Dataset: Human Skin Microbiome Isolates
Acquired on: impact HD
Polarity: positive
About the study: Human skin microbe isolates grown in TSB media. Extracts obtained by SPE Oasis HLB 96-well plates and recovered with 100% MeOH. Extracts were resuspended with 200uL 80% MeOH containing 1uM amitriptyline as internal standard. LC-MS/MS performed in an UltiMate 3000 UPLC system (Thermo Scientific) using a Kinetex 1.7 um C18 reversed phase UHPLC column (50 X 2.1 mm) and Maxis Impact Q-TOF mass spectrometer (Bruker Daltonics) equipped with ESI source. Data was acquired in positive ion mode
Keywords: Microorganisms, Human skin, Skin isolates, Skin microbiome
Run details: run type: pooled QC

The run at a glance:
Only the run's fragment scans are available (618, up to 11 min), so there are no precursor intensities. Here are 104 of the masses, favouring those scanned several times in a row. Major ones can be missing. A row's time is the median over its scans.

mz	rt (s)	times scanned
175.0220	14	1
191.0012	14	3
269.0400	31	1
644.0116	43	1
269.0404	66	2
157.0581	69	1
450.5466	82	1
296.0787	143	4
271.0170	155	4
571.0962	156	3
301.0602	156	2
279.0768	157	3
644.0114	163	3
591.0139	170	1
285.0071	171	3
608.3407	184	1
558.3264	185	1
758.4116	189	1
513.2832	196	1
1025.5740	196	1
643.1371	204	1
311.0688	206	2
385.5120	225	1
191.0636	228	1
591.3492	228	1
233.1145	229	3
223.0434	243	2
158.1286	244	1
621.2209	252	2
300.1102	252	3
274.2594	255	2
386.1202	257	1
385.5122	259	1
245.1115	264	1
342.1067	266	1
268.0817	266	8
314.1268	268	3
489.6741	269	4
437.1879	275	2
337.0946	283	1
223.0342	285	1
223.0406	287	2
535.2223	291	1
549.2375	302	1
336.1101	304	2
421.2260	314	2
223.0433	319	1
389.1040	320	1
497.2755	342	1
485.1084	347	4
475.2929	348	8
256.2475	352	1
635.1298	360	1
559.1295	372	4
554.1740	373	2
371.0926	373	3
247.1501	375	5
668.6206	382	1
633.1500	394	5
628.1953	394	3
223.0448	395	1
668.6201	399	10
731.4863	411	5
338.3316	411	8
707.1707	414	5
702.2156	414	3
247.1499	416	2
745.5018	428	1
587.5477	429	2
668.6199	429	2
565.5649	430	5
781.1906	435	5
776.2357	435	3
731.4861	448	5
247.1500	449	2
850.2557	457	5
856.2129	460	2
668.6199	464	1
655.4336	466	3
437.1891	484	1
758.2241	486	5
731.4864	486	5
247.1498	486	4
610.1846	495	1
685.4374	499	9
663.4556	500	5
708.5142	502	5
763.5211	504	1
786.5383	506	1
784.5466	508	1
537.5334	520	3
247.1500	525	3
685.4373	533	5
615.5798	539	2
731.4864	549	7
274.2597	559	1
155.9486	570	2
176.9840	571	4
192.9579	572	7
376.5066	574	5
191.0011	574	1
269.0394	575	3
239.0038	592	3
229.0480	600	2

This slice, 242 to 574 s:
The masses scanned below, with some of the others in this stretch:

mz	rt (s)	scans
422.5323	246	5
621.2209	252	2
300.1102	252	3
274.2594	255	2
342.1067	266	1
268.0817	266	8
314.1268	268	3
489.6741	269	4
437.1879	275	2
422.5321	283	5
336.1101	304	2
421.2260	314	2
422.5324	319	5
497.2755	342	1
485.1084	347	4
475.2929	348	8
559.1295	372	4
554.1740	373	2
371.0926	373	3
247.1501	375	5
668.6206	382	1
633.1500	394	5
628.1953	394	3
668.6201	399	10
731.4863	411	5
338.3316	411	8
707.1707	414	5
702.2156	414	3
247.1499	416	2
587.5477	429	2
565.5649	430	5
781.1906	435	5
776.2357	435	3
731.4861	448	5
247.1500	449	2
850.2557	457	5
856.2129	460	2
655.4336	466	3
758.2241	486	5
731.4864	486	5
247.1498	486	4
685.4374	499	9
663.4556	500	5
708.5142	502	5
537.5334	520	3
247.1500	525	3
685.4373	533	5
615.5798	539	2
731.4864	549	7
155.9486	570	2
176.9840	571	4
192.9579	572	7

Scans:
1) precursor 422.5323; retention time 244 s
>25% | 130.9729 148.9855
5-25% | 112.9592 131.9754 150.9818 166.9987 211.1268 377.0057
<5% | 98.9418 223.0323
Reads as inorganic or metal-containing ion.

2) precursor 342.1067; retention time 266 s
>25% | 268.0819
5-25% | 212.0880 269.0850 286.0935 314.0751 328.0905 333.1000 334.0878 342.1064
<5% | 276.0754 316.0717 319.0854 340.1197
Mass differences fit C2H4 to 314.0751. Ranked ion formulas (unconfirmed): C10H21N3O8P+, score 0.08.

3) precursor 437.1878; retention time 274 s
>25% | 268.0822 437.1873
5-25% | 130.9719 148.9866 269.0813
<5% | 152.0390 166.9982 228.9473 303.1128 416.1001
Ranked ion formulas (unconfirmed): C18H34N2O6PS+, score 0.12.

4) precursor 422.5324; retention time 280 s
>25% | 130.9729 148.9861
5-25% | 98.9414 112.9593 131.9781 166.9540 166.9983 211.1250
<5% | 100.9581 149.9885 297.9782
Reads as inorganic or metal-containing ion.

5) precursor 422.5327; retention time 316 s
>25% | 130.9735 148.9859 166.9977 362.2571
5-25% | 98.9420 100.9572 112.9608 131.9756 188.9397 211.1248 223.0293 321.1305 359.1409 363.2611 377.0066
Reads as inorganic or metal-containing ion. This scan alone may not settle the call.

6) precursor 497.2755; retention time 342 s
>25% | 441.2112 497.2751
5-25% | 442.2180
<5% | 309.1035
Tentative composition C26H34N8NaO+. This scan alone may not settle the call.
Assigned peaks:
- 497.2751 C26H34N8NaO+ precursor
- 441.2112 C22H26N8NaO+ (loss of C4H8)

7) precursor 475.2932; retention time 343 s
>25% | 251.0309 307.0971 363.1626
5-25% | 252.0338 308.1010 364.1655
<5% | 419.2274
Tentative composition C26H35N8O+. Another ion of the same compound would help confirm this. Some main peaks are unassigned, so the spectrum may be mixed.

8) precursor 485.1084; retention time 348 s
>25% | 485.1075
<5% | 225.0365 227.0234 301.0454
Reads as siloxane background ion. This scan alone may not settle the call.

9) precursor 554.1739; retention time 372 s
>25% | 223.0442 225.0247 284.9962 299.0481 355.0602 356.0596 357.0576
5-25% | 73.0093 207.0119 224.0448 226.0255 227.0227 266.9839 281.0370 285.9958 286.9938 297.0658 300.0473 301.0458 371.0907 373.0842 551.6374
Tentative composition C26H29ClN7O3S+. Another ion of the same compound would help confirm this.
Assigned peaks:
- 371.0907 C18H16ClN4O3+ (loss of C8H13N3S)
- 300.0473 C19H10NOS+
- 225.0247 C10H10ClN2S+
- 207.0119 C10H7O3S+

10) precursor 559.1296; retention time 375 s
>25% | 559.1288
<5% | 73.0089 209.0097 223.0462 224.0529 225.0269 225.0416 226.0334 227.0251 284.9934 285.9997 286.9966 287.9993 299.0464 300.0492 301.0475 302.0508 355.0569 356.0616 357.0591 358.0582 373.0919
Tentative composition C26H25ClN6NaO3S+. This scan alone may not settle the call.
Assigned peaks:
- 559.1288 C26H25ClN6NaO3S+ precursor
- 373.0919 C15H17ClN5NaO3+•
- 357.0591 C22H13O3S+
- 356.0616 C18H15ClN3OS+
- 226.0334 C8H5N5NaO2+
- 223.0462 C6H9ClN6Na+
Candidates for C26H25ClN6O3S [M+Na]+, with the chance of each:
- N#CCCN(C1CCCC1)S(=O)(=O)c1ccc(Nc2ncc3c(n2)-c2ccc(Cl)cc2NC(=O)C3)cc1, p=0.08
- [C-]#[N+]CCN(C1CCCC1)S(=O)(=O)c1ccc(Nc2ncc3c(n2)-c2ccc(Cl)cc2NC(=O)C3)cc1, p=0.03
- not listed, p=0.89

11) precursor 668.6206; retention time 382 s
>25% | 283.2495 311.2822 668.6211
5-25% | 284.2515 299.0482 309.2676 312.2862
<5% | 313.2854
Tentative composition C41H82NO5+. This scan alone may not settle the call.

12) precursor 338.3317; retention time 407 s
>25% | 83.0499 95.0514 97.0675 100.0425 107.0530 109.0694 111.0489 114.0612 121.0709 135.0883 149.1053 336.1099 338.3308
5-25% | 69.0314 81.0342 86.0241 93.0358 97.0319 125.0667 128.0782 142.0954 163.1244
Low-mass fragments fit 86.0241 C3H4NO2+.

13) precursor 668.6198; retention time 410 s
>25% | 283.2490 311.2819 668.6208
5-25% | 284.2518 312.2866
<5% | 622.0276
Tentative composition C41H82NO5+. This spectrum alone may not be enough to confirm it.

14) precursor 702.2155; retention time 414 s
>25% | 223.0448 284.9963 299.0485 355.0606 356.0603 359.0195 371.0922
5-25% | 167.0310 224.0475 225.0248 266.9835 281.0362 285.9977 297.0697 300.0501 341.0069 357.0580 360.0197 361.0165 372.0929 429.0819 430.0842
Ranked ion formulas (unconfirmed): C32H36N3O15+, score 0.16.

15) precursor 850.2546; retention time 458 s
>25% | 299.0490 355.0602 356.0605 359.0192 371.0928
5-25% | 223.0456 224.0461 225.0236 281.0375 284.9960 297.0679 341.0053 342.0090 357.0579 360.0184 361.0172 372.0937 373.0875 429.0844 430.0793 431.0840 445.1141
Tentative composition C42H44NO18+. Another ion of the same compound would help confirm this.
Assigned peaks:
- 445.1141 C22H21O10+
- 429.0844 C24H15NO7+•
- 356.0605 C14H14NO10+
- 342.0090 C12H8NO11+
- 284.9960 C6H7NO12+•
- 225.0236 C6H9O9+
- 223.0456 C7H11O8+

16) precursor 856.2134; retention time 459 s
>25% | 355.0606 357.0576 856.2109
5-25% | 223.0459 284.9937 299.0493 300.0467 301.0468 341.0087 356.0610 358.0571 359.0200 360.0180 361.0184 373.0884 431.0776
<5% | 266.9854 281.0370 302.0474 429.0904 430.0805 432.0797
Tentative composition C42H40NaO18+. What was isolated is the M+1 isotope of that ion.

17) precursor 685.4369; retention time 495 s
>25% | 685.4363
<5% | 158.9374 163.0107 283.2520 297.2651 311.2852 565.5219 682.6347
The ion is C42H63NaO4P+. Another ion of the same compound would help confirm this.

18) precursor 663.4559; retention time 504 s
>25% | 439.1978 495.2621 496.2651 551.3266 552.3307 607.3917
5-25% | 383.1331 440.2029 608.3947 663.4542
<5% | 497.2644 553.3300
The ion is C42H64O4P+. This scan alone may not settle the call.

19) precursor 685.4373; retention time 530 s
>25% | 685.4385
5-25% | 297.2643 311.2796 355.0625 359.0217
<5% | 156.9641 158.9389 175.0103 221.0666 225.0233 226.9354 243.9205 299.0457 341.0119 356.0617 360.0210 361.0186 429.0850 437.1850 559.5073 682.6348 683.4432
Tentative composition C42H63NaO4P+. Another ion of the same compound would help confirm this.

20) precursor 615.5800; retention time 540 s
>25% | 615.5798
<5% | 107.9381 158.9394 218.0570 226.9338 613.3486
Reads as inorganic or metal-containing ion.

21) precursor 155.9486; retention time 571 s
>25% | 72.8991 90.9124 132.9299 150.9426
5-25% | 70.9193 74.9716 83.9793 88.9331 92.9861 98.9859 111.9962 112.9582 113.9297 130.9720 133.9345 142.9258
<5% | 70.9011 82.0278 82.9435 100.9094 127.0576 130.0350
Reads as inorganic or metal-containing ion.

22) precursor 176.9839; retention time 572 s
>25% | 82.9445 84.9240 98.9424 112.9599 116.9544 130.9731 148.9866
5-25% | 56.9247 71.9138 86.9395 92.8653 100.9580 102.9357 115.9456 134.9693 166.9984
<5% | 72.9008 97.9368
Reads as inorganic or metal-containing ion.

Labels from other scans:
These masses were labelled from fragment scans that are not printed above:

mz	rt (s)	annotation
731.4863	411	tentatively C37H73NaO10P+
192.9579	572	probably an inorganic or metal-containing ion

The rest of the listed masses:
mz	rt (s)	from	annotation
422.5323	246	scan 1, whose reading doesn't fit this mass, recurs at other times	unassigned (perhaps background, or a peak's tail)
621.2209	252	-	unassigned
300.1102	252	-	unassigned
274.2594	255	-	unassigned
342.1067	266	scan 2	unassigned
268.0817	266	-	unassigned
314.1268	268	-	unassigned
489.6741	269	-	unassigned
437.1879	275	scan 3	unassigned
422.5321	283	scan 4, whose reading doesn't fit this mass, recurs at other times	unassigned (perhaps background, or a peak's tail)
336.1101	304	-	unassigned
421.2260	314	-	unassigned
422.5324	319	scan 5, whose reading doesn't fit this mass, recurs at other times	unassigned (perhaps background, or a peak's tail)
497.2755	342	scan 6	tentatively C26H34N8NaO+
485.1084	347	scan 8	probably a siloxane background ion
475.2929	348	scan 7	tentatively C26H35N8O+ (the spectrum may be mixed)
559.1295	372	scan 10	tentatively C26H25ClN6NaO3S+
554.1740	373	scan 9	tentatively C26H29ClN7O3S+
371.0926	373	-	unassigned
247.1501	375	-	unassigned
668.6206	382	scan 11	tentatively C41H82NO5+
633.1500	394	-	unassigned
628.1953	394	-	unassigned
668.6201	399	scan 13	tentatively C41H82NO5+
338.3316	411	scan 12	unassigned
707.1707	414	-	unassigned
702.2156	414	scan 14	unassigned
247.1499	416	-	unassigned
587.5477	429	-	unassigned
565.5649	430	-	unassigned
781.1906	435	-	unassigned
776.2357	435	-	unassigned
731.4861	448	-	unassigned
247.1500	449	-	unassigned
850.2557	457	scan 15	tentatively C42H44NO18+
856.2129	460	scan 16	perhaps an isotope peak of C42H40NaO18+
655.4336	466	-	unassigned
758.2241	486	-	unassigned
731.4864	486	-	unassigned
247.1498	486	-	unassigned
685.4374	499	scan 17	probably C42H63NaO4P+
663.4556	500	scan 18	probably C42H64O4P+
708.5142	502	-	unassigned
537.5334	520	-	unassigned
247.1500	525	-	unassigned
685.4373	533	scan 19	tentatively C42H63NaO4P+
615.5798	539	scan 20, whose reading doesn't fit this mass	unassigned
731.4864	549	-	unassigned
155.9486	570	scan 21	probably an inorganic or metal-containing ion
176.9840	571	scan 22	probably an inorganic or metal-containing ion